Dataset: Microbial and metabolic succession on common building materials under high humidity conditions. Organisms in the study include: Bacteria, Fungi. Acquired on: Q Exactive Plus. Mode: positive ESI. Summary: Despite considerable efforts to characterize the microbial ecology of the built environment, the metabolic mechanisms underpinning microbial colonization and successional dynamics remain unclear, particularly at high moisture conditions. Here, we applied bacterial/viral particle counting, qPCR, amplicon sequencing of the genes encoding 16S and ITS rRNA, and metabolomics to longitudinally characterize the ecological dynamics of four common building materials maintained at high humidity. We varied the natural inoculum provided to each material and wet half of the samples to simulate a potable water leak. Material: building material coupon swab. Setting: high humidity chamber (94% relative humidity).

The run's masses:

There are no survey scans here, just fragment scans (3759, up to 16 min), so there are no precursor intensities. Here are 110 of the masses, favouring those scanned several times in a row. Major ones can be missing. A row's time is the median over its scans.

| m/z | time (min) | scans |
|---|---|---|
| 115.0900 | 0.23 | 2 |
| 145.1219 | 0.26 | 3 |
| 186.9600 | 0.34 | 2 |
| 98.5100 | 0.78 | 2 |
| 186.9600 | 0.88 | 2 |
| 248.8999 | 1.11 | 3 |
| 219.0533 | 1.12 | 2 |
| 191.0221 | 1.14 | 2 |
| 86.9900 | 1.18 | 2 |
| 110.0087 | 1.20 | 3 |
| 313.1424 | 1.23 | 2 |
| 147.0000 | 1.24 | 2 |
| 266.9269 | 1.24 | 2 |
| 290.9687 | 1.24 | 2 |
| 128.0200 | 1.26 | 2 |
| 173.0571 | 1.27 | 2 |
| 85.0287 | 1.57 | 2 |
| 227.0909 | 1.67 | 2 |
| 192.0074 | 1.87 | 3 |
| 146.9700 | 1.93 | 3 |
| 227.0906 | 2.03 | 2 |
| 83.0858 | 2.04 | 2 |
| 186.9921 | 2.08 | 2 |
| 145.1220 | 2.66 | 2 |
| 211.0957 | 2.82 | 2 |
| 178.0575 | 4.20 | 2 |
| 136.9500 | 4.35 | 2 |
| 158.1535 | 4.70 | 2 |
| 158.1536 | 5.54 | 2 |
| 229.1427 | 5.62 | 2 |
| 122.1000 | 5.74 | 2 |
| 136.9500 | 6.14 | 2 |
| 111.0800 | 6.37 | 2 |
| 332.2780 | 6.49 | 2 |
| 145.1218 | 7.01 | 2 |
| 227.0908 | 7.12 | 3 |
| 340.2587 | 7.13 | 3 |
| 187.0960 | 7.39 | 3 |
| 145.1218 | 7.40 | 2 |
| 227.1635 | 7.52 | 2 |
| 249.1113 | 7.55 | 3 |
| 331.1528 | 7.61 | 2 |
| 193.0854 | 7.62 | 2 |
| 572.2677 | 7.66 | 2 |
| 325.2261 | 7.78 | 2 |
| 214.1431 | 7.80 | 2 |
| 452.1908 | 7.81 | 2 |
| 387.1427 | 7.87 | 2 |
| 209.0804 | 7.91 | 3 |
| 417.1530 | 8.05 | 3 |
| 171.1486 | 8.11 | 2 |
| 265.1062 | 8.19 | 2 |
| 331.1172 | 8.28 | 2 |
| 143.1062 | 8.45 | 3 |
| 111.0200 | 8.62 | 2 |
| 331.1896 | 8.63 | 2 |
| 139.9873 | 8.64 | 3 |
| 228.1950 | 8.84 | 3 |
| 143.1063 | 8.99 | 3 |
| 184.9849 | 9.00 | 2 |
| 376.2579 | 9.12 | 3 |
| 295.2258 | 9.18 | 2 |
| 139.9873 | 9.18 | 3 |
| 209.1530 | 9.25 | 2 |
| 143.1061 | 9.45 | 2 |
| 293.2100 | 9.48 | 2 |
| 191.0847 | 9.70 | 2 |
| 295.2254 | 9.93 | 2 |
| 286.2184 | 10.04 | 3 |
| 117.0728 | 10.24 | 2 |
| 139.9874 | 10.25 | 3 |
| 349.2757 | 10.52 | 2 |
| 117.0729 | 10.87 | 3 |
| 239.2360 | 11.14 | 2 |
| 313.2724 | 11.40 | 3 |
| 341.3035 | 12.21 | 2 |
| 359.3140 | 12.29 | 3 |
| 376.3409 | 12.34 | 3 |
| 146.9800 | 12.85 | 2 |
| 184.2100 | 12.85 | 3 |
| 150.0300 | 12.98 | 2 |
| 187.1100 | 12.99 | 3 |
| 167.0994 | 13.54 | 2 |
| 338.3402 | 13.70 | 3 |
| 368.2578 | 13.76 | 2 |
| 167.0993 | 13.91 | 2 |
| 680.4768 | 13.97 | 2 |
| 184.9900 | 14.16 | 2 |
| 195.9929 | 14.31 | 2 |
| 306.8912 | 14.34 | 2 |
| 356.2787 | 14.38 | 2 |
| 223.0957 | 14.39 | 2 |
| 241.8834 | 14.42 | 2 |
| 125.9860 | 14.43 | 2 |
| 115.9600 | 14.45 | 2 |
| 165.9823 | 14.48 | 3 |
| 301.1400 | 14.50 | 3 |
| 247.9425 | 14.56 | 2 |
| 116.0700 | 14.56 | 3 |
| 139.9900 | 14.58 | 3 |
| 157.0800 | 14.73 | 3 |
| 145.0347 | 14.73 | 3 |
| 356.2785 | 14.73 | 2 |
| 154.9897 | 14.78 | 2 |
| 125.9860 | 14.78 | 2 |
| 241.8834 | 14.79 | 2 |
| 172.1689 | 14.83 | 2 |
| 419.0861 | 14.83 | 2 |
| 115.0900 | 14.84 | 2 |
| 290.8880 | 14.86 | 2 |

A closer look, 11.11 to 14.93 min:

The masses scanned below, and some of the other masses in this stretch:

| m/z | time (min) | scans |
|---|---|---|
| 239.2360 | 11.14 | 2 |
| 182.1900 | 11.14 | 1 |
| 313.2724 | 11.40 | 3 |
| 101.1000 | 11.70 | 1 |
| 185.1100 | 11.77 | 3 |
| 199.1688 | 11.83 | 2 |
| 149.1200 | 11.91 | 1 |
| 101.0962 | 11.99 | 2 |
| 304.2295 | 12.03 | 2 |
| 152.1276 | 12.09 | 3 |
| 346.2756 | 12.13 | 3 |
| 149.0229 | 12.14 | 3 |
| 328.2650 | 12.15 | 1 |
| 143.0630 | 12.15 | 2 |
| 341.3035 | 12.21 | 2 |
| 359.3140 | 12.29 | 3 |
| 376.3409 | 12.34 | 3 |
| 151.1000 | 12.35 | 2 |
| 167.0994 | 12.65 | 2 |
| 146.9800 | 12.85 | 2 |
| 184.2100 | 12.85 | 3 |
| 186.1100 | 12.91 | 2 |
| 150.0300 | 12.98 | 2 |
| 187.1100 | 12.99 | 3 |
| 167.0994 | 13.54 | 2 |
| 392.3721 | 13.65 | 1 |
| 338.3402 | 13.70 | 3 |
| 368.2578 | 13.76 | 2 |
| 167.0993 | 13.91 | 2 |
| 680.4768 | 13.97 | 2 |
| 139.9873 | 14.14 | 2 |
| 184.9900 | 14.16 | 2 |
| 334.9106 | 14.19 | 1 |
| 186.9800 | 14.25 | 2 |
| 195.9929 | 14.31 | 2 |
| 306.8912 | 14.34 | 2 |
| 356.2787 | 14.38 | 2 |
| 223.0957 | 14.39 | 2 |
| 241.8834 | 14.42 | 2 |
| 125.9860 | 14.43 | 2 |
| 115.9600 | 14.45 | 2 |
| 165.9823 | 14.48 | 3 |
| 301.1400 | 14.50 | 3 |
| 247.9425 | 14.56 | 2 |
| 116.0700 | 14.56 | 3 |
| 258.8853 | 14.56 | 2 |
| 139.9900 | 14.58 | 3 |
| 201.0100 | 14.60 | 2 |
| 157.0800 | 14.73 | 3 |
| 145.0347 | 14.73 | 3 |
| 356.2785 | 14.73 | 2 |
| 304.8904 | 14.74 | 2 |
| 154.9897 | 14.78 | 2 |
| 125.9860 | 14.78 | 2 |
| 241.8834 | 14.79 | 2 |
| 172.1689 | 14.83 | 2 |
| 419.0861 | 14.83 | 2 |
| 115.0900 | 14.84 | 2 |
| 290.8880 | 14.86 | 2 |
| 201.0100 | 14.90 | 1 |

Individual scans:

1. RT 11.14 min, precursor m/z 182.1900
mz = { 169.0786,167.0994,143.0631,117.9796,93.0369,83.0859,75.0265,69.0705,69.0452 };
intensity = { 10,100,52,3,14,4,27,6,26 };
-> The ion is C12H24N+. Much of the strong signal is not assigned to this ion.

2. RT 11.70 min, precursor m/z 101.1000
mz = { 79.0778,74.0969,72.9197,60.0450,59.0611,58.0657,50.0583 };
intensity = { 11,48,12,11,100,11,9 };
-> Formula: undetermined. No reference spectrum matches.

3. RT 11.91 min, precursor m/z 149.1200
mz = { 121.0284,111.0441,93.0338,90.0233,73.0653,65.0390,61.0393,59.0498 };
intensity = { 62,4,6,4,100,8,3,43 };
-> Formula: undetermined. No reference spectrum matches.

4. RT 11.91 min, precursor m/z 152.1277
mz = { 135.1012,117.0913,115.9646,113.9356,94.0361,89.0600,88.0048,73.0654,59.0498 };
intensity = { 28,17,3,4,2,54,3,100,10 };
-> [M+NH4]+ of C6H14O3, probably 2-(2-Ethoxyethoxy)ethanol, CCOCCOCCO. (p = 0.81). Likely class: Organooxygen compounds.
Ranked candidates for C6H14O3 [M+NH4]+: 2-(2-Ethoxyethoxy)ethanol, CCOCCOCCO: 81%; something else: 19%
Peaks: 59.0498 = C3H7O+; 73.0654 = C4H9O+ (piece *CCOCC); 89.0600 = C4H9O2+; 117.0913 = C6H13O2+ (loss of H2O + NH3); 135.1012 = C6H15O3+ (loss of NH3)

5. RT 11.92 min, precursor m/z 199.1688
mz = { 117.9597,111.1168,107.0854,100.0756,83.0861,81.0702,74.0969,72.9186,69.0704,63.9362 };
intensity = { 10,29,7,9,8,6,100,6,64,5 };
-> Likely formula C12H22O2 ([M+H]+, ion C12H23O2+).

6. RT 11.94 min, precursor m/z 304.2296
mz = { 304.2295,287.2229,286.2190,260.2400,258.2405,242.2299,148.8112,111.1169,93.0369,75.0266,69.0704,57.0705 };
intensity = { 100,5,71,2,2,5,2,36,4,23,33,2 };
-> Losses from the precursor: H2O to 286.2190. Candidate ion formulas, none certain: C16H34NO2S+ 0.61. If right, neutral C16H33NO2S, [M+H]+. Under C16H34NO2S+: assigned ions: 286.2190 C16H32NOS+, 111.1169 C8H15+, 93.0369 C3H9OS+, 75.0266 C3H7S+, 69.0704 C5H9+. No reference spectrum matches.

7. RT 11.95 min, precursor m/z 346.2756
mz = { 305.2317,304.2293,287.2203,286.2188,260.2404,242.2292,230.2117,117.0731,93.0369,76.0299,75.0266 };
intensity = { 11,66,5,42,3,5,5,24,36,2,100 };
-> Losses from the precursor: C3H6 to 304.2293. Candidate ion formulas, none certain: C19H40NO2S+ 0.11. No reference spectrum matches.

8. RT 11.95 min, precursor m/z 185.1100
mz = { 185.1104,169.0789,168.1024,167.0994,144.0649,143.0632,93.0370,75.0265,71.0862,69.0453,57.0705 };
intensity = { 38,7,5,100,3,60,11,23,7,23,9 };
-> Losses from the precursor: H2O to 167.0994, C3H6 to 143.0632. By mass alone: 71.0862 C5H11+, 69.0453 C3H5N2+, 57.0705 C4H9+. Formula: undetermined. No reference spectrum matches.

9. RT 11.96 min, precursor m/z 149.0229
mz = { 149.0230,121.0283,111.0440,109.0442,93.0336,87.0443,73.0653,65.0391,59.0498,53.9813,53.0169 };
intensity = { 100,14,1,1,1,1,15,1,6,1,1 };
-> The ion is C8H5O3+.

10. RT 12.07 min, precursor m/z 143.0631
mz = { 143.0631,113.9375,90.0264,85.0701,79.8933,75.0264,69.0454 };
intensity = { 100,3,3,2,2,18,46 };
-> Likely formula C6H10N2S ([M+H]+, ion C6H11N2S+). (p = 0.87). Likely class: Azoles.
Ranked candidates for C6H10N2S [M+H]+: 3-imidazol-1-ylpropane-1-thiol, SCCCn1ccnc1: 48%; 1-imidazol-1-ylpropane-2-thiol, CC(S)Cn1ccnc1: 3%; something else: 49%
Peaks: 69.0454 = C3H5N2+ (loss of C3H6S); 75.0264 = C3H7S+ (loss of C3H4N2); 143.0631 = C6H11N2S+ precursor

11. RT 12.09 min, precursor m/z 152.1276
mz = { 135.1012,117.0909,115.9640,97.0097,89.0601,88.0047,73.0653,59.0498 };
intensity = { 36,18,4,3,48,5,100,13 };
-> [M+NH4]+ of C6H14O3, probably 2-(2-Ethoxyethoxy)ethanol, CCOCCOCCO. (p = 0.81). Likely class: Organooxygen compounds.
Ranked candidates for C6H14O3 [M+NH4]+: 2-(2-Ethoxyethoxy)ethanol, CCOCCOCCO: 81%; something else: 19%
Peaks: 59.0498 = C3H7O+; 73.0653 = C4H9O+ (piece *CCOCC); 89.0601 = C4H9O2+; 117.0909 = C6H13O2+ (loss of H2O + NH3); 135.1012 = C6H15O3+ (loss of NH3)

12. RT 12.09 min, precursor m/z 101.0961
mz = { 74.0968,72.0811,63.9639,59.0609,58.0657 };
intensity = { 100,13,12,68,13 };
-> By mass alone: 72.0811 C4H10N+, 59.0609 C2H7N2+, 58.0657 C3H8N+. Formula: undetermined. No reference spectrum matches.

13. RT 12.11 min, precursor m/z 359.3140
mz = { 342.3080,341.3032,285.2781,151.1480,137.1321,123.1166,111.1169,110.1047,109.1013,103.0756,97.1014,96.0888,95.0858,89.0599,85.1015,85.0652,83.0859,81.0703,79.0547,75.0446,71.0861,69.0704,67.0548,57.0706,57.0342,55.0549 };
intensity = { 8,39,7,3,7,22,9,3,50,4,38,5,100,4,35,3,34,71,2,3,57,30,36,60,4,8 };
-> C21H42O4, seen as [M+H]+: MG 18:0. Branching and the place of the chain on the backbone are not determined. Belongs to monoacylglycerol.
Peaks: 55.0549 = C4H7+; 57.0342 = C3H5O+; 57.0706 = C4H9+; 67.0548 = C5H7+; 69.0704 = C5H9+; 71.0861 = C5H11+; 75.0446 = C3H7O2+; 81.0703 = C6H9+; 83.0859 = C6H11+; 85.0652 = C5H9O+; 85.1015 = C6H13+; 95.0858 = C7H11+; 97.1014 = C7H13+; 103.0756 = C5H11O2+; 109.1013 = C8H13+; 111.1169 = C8H15+; 123.1166 = C9H15+; 137.1321 = C10H17+; 151.1480 = C11H19+; 285.2781 = C18H37O2+ (loss of C3H6O2); 341.3032 = C21H41O3+ (loss of H2O)

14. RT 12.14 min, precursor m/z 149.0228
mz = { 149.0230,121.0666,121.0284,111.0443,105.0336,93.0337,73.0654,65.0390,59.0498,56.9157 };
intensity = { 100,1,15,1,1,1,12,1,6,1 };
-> The ion is C8H5O3+.

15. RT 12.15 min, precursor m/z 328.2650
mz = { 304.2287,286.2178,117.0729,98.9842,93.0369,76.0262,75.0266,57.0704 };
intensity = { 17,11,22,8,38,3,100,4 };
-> Losses from the precursor: C3H6 to 286.2178. Candidate ion formulas, none certain: C19H38NOS+ 0.29. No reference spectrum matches.

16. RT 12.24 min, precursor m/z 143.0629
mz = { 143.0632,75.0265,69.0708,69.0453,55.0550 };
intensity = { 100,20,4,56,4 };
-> Likely formula C6H10N2S ([M+H]+, ion C6H11N2S+). (p = 0.84).
Ranked candidates for C6H10N2S [M+H]+: 3-imidazol-1-ylpropane-1-thiol, SCCCn1ccnc1: 13%; 1-imidazol-1-ylpropane-2-thiol, CC(S)Cn1ccnc1: 3%; something else: 84%
Peaks: 55.0550 = C4H7+ (loss of C2H4N2S); 69.0453 = C3H5N2+ (loss of C3H6S); 69.0708 = C5H9+ (loss of CH2N2S); 75.0265 = C3H7S+ (loss of C3H4N2); 143.0632 = C6H11N2S+ precursor

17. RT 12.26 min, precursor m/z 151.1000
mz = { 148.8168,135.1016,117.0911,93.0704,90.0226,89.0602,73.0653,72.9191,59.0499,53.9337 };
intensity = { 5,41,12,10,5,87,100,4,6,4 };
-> By mass alone: 93.0704 C7H9+. Formula: undetermined. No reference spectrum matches.

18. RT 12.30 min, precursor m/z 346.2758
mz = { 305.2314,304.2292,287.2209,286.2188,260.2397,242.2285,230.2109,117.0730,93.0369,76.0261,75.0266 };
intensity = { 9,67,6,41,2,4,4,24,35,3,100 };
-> Losses from the precursor: C3H6 to 304.2292. Candidate ion formulas, none certain: C19H40NO2S+ 0.13. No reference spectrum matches.

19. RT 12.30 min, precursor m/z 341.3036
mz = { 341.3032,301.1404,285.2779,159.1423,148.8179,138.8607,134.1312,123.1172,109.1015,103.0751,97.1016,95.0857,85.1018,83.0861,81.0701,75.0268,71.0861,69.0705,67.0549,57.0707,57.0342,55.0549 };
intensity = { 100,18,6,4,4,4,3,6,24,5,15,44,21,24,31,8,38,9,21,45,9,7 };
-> Appears at about the same time as scan 13, and the two masses fit one molecule, C21H42O4, as [M+H]+ there and [M+H-H2O]+ here. Likely the lipid MG 18:0 (C21H42O4, [M+H-H2O]+). (p = 0.80).
Peaks: 55.0549 = C4H7+; 57.0342 = C3H5O+; 57.0707 = C4H9+; 67.0549 = C5H7+; 69.0705 = C5H9+; 71.0861 = C5H11+; 81.0701 = C6H9+; 83.0861 = C6H11+; 85.1018 = C6H13+; 95.0857 = C7H11+; 97.1016 = C7H13+; 103.0751 = C5H11O2+; 109.1015 = C8H13+; 123.1172 = C9H15+; 285.2779 = C18H37O2+ (loss of C3H4O); 341.3032 = C21H41O3+ precursor

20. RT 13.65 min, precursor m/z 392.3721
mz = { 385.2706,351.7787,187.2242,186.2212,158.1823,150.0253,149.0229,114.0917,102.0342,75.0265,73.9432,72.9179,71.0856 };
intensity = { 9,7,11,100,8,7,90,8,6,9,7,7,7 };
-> Ion formula probably C22H50NO4+. The call may need more than this one scan.

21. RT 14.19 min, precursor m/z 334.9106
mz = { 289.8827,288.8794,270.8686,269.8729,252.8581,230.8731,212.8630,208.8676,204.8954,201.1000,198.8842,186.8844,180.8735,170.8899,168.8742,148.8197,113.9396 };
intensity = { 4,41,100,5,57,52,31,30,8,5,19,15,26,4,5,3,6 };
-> Reads as inorganic or metal-containing ion. (p = 0.80)

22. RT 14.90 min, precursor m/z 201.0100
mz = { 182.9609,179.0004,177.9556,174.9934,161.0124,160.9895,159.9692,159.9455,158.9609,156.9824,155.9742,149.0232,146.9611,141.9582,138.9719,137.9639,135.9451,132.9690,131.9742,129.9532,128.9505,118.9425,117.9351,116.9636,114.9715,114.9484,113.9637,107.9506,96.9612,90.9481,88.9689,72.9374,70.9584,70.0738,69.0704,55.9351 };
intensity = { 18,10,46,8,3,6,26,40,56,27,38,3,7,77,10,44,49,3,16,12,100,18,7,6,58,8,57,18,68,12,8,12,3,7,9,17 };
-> Reads as inorganic or metal-containing ion. (p = 0.80)

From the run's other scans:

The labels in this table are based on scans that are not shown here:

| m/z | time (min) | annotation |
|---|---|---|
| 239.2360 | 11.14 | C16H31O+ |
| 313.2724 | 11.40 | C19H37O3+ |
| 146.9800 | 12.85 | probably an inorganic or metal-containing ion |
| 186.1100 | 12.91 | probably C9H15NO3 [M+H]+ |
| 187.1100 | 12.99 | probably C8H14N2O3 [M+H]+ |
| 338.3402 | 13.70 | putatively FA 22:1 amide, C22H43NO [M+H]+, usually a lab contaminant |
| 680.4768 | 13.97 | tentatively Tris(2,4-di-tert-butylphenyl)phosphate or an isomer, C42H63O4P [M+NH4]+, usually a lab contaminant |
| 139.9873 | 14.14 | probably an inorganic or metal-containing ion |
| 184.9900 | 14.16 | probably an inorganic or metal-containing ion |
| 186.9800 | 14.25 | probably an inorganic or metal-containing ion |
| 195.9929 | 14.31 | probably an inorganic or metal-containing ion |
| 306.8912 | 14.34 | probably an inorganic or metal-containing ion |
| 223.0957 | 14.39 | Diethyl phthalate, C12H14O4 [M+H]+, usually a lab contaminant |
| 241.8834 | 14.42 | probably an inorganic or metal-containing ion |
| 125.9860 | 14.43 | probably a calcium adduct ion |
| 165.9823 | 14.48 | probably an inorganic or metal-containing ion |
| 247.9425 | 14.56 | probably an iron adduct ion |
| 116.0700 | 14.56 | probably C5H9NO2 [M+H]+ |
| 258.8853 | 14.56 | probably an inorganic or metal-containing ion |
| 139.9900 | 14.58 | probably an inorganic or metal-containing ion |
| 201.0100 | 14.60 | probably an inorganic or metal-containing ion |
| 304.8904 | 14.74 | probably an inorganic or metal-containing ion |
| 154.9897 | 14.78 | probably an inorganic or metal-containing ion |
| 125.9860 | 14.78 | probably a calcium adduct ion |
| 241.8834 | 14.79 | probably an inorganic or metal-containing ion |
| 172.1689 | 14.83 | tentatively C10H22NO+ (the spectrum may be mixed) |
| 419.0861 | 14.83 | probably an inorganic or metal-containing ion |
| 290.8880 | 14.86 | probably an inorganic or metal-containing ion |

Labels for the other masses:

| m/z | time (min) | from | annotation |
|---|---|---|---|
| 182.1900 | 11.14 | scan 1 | probably C12H24N+ (the spectrum may be mixed) |
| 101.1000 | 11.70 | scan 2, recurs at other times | unknown (perhaps background, or a peak's tail) |
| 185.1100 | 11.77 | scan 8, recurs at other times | unknown (perhaps background, or a peak's tail) |
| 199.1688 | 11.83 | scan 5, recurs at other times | probably C12H22O2 [M+H]+ (perhaps background, or a peak's tail) |
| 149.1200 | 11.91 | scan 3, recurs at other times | unknown (perhaps background, or a peak's tail) |
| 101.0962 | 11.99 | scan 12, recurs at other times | unknown (perhaps background, or a peak's tail) |
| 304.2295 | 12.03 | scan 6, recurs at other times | unknown (perhaps background, or a peak's tail) |
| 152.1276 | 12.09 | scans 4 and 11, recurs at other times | likely 2-(2-Ethoxyethoxy)ethanol, C6H14O3 [M+NH4]+, usually a lab contaminant (perhaps background, or a peak's tail) |
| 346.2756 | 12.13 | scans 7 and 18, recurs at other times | unknown (perhaps background, or a peak's tail) |
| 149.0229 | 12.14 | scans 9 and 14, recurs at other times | probably C8H5O3+ (perhaps background, or a peak's tail) |
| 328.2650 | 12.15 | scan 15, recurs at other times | unknown (perhaps background, or a peak's tail) |
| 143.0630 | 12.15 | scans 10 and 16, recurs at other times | probably C6H10N2S [M+H]+ (perhaps background, or a peak's tail) |
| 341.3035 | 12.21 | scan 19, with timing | probably [M+H-H2O]+ of the molecule that gives 359.3140 (putatively MG 18:0) |
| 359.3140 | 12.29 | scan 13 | putatively MG 18:0, C21H42O4 [M+H]+ |
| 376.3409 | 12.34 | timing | probably [M+NH4]+ of the molecule that gives 359.3140 (putatively MG 18:0) |
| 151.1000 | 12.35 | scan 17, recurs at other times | unknown (perhaps background, or a peak's tail) |
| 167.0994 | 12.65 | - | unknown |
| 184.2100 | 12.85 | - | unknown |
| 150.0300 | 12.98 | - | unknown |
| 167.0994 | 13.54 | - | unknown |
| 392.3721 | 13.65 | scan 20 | tentatively C22H50NO4+ |
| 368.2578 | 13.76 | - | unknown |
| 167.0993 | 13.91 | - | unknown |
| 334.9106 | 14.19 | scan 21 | probably an inorganic or metal-containing ion |
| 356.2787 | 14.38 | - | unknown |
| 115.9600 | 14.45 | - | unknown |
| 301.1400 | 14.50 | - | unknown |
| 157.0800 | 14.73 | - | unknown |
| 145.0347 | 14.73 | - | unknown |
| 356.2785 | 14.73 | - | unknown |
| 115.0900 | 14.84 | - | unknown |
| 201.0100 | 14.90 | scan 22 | probably an inorganic or metal-containing ion |

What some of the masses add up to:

- At 12.29 min, 3 masses probably come from one molecule, putatively MG 18:0 (C21H42O4): 359.3140 [M+H]+, 376.3409 [M+NH4]+ and 341.3035 [M+H-H2O]+.